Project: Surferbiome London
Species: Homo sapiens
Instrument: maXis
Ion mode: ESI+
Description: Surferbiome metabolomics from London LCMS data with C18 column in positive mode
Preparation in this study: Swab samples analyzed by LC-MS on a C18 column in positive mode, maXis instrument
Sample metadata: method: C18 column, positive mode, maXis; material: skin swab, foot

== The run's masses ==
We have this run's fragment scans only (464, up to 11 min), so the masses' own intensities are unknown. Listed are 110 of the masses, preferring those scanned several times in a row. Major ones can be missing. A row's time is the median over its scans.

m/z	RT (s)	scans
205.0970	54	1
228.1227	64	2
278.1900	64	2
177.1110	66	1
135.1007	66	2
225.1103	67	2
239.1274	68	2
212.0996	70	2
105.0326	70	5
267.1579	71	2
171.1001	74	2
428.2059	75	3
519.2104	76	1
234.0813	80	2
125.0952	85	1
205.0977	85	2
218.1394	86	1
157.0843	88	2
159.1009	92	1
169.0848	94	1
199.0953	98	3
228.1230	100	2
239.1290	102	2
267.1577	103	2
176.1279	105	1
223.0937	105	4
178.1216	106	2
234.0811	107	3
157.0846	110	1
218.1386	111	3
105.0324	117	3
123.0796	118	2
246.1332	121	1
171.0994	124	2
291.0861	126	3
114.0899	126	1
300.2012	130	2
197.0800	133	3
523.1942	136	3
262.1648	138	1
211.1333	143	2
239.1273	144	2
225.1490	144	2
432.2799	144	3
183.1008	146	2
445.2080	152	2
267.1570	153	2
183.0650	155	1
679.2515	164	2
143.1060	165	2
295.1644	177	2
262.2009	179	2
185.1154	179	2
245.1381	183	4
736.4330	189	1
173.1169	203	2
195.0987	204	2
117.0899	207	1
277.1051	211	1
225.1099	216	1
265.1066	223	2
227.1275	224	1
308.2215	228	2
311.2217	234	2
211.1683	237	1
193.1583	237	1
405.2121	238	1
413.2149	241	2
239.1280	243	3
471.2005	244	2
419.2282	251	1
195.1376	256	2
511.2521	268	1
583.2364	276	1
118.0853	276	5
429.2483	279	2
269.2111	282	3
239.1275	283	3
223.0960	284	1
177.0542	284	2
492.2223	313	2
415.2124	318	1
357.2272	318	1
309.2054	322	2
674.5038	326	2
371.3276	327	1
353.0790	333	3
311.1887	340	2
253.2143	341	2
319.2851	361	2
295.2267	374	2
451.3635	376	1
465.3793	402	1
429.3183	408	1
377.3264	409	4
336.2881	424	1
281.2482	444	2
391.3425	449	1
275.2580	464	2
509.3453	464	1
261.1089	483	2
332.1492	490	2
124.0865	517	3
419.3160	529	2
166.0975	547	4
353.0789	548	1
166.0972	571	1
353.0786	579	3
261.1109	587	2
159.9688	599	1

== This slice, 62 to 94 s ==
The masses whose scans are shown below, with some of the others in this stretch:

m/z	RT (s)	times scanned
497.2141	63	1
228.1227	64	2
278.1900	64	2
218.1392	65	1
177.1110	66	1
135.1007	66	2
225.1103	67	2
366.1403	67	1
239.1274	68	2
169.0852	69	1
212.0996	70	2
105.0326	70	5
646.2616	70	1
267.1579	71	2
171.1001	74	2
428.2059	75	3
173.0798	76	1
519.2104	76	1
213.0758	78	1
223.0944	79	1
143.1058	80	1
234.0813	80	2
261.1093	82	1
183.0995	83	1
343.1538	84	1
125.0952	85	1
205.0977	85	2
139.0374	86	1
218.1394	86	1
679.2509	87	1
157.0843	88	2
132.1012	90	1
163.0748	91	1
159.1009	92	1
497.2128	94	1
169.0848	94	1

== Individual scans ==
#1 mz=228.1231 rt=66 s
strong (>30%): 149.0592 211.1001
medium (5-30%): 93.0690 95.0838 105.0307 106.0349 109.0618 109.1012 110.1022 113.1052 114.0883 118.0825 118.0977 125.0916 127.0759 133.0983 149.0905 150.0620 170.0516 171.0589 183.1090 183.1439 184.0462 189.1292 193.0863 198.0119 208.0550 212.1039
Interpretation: Composition C11H18NO4+; not identified further. (p = 0.94).
Peak assignments:
193.0863 = C11H13O3+ loss of H2O + NH3
149.0592 = C9H9O2+
109.1012 = C8H13+
93.0690 = C7H9+

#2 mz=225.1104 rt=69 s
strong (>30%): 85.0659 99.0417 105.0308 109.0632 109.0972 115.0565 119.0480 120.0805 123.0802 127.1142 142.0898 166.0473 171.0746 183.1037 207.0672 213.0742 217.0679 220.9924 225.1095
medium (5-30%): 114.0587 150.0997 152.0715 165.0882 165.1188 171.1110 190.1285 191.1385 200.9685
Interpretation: Losses from the precursor: C2H4O2 to 165.0882. By mass alone: 123.0802 C8H11O+, 120.0805 C8H10N+.

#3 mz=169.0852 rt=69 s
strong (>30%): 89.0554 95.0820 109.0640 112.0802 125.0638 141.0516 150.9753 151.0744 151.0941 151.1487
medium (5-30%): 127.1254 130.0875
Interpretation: Losses from the precursor: H2O to 151.0744, C2H4O2 to 109.0640.

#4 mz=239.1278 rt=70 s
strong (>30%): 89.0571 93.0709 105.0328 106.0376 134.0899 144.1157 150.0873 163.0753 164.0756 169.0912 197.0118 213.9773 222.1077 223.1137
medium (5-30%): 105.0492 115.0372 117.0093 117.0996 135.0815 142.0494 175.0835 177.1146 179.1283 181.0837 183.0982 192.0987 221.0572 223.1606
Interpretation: Tentative composition C13H19O4+. Some main peaks are unassigned, so the spectrum may be mixed.

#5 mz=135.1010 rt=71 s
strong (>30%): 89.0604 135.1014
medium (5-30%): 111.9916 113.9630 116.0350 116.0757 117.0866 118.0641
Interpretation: Tentative composition C6H15O3+. This scan alone may not settle the call.

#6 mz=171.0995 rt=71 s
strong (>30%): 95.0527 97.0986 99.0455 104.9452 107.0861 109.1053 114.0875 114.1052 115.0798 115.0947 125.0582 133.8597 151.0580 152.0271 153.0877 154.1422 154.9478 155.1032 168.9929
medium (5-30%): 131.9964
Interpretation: Losses from the precursor: H2O to 153.0877, C2H6O to 125.0582, C2H2O3 to 97.0986.

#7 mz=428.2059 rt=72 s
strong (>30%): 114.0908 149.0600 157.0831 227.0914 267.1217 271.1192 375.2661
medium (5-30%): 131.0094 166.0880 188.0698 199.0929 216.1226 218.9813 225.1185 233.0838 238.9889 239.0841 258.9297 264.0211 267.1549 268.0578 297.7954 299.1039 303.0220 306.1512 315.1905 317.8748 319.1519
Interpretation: Tentative composition C24H30NO6+. This scan alone may not settle the call. Some main peaks are unassigned, so the spectrum may be mixed.

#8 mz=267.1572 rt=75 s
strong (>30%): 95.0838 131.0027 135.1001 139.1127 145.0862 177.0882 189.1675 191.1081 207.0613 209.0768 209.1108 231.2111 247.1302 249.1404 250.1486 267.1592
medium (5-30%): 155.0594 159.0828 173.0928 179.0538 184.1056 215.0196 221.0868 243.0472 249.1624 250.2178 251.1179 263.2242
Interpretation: By mass alone: 145.0862 C7H13O3+, 135.1001 C6H15O3+.

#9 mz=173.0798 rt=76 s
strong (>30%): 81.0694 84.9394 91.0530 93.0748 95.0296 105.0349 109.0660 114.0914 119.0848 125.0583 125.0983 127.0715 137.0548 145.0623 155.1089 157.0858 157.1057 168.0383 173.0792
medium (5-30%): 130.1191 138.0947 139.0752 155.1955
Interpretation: Tentative composition C8H13O4+. This scan alone may not settle the call.

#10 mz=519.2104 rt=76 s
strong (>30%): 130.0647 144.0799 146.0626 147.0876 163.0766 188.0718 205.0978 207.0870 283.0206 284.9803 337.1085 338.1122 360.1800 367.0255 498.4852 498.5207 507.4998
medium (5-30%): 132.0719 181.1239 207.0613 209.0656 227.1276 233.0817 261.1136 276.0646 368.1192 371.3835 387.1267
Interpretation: By mass alone: 144.0799 C10H10N+, 130.0647 C9H8N+.

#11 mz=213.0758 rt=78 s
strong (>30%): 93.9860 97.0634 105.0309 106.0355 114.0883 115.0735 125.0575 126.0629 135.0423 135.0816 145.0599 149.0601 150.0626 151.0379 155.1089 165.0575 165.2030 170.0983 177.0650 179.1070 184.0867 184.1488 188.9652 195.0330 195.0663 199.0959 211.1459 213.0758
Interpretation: Composition C10H13O5+; not identified further. This scan alone may not settle the call. Some main peaks are unassigned, so the spectrum may be mixed.

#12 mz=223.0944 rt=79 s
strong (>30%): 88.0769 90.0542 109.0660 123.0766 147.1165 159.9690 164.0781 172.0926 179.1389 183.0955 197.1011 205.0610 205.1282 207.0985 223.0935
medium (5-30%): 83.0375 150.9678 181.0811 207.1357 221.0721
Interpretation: Tentative composition C10H16NaO4+. Another ion of the same compound would help confirm this. Some main peaks are unassigned, so the spectrum may be mixed.

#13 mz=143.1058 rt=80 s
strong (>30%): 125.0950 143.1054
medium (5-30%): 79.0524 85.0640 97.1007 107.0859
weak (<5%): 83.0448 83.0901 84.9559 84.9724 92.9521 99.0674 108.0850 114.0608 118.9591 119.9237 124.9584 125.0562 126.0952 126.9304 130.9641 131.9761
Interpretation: Ion C8H15O2+, likely [M+H]+ of C8H14O2; structure open. This scan alone may not settle the call. (p = 0.71).
Peak assignments:
143.1054 = C8H15O2+ precursor
125.0950 = C8H13O+ loss of H2O
107.0859 = C8H11+ loss of 2 H2O
97.1007 = C7H13+ loss of CH2O2
85.0640 = C5H9O+ loss of C3H6O
Possible structures for C8H14O2 [M+H]+ (probability):
CCCC1CCCC(=O)O1, p=0.19
4,6-dimethyloxepan-2-one, CC1COC(=O)CC(C)C1, p=0.09
gamma-Octanolactone, CCCCC1CCC(=O)O1, p=0.09
something else, p=0.63

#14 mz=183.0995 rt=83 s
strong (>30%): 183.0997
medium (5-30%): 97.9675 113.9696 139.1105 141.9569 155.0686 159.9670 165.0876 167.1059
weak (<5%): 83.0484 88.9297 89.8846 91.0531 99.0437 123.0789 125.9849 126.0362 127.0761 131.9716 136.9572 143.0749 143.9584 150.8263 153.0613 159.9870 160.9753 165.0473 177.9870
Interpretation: Losses from the precursor: H2O to 165.0876, C2H4 to 155.0686. By mass alone: 91.0531 C7H7+.

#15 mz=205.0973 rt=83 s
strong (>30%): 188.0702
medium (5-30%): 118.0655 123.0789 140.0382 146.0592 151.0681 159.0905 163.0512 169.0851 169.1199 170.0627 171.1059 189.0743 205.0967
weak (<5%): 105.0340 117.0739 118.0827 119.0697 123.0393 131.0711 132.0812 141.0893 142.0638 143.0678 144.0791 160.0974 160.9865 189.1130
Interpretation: [M+H]+ of C11H12N2O2, probably Tryptophan, NC(Cc1c[nH]c2ccccc12)C(=O)O. (p = 0.89).
Peak assignments:
205.0967 = C11H13N2O2+ precursor
188.0702 = C11H10NO2+ loss of NH3
159.0905 = C10H11N2+ tryptophan immonium
146.0592 = C9H8NO+ loss of C2H5NO
123.0789 = C8H11O+ loss of C3H2N2O
118.0655 = C8H8N+ loss of C3H5NO2
105.0340 = C7H5O+
Possible structures for C11H12N2O2 [M+H]+ (probability):
Tryptophan, NC(Cc1c[nH]c2ccccc12)C(=O)O, p=0.89
something else, p=0.11

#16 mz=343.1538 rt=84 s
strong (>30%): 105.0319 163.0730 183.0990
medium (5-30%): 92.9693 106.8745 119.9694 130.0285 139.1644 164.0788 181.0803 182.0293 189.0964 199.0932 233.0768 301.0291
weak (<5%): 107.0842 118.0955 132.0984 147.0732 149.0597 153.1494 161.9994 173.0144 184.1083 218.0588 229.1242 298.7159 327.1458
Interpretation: Composition C20H23O5+; not identified further. Some main peaks are unassigned, so the spectrum may be mixed.

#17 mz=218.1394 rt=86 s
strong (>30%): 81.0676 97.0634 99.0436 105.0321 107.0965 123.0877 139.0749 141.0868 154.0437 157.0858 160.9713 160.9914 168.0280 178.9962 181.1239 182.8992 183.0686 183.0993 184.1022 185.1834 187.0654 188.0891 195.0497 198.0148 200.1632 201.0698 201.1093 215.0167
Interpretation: Tentative composition C10H20NO4+. Some main peaks are unassigned, so the spectrum may be mixed.

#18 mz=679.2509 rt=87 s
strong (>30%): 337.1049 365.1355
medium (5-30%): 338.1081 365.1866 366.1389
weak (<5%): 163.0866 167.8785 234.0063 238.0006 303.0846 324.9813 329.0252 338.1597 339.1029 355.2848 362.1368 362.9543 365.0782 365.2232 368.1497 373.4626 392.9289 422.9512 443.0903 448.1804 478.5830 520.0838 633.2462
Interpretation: Formula candidates: C35H39N2O12+, score 0.27.

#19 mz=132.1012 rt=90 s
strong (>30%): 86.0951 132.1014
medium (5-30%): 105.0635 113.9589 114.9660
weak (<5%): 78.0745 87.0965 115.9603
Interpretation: [M+H]+ of C6H13NO2; a weak lead is Leucine, CC(C)CC(N)C(=O)O or something close to it. This scan alone may not settle the call. (p = 0.53).
Peak assignments:
132.1014 = C6H14NO2+ precursor
86.0951 = C5H12N+ loss of CH2O2

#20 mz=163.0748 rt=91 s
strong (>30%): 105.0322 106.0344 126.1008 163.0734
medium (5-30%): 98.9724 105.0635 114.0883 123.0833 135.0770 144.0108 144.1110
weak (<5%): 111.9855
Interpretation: Composition C10H11O2+; not identified further. This scan alone may not settle the call.

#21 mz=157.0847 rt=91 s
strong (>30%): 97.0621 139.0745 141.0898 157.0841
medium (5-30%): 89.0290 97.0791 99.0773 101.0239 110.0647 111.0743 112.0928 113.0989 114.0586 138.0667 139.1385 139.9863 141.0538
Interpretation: Losses from the precursor: H2O to 139.0745, C2H4O2 to 97.0621. By mass alone: 101.0239 C4H5O3+.

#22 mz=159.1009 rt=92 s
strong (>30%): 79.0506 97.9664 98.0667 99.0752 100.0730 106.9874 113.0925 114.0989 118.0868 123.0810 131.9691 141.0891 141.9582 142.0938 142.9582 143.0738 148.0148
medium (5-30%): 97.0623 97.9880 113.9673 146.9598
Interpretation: Composition C8H15O3+; not identified further. This scan alone may not settle the call. Some main peaks are unassigned, so the spectrum may be mixed.

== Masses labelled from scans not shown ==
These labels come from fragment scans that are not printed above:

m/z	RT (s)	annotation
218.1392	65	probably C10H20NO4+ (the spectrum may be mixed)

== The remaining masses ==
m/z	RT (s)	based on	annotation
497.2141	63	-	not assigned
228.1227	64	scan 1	C11H18NO4+
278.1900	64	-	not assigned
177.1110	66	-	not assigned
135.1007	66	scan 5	tentatively C6H15O3+
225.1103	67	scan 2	not assigned
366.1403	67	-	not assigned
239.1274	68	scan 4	tentatively C13H19O4+ (the spectrum may be mixed)
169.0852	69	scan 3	not assigned
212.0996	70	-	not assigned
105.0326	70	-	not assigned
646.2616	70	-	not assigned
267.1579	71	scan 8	not assigned
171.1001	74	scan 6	not assigned
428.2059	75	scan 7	tentatively C24H30NO6+ (the spectrum may be mixed)
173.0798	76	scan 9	tentatively C8H13O4+
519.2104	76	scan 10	not assigned
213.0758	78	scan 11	probably C10H13O5+ (the spectrum may be mixed)
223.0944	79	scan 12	tentatively C10H16NaO4+ (the spectrum may be mixed)
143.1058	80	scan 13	probably C8H14O2 [M+H]+
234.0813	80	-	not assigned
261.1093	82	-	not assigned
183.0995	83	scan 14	not assigned
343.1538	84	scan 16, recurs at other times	probably C20H23O5+ (the spectrum may be mixed) (perhaps background, or a peak's tail)
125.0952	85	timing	probably [M+H-H2O]+ of the molecule that gives 143.1058 (C8H14O2)
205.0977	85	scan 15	likely Tryptophan, C11H12N2O2 [M+H]+
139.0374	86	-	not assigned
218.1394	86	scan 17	tentatively C10H20NO4+ (the spectrum may be mixed)
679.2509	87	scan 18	not assigned
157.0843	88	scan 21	not assigned
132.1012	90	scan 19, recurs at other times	tentatively Leucine or an isomer, C6H13NO2 [M+H]+ (perhaps background, or a peak's tail)
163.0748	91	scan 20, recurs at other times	probably C10H11O2+ (perhaps background, or a peak's tail)
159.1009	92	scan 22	probably C8H15O3+ (the spectrum may be mixed)
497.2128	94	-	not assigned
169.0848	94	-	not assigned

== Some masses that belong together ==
- At 80 s, 2 masses probably come from one molecule, C8H14O2: 143.1058 [M+H]+ and 125.0952 [M+H-H2O]+.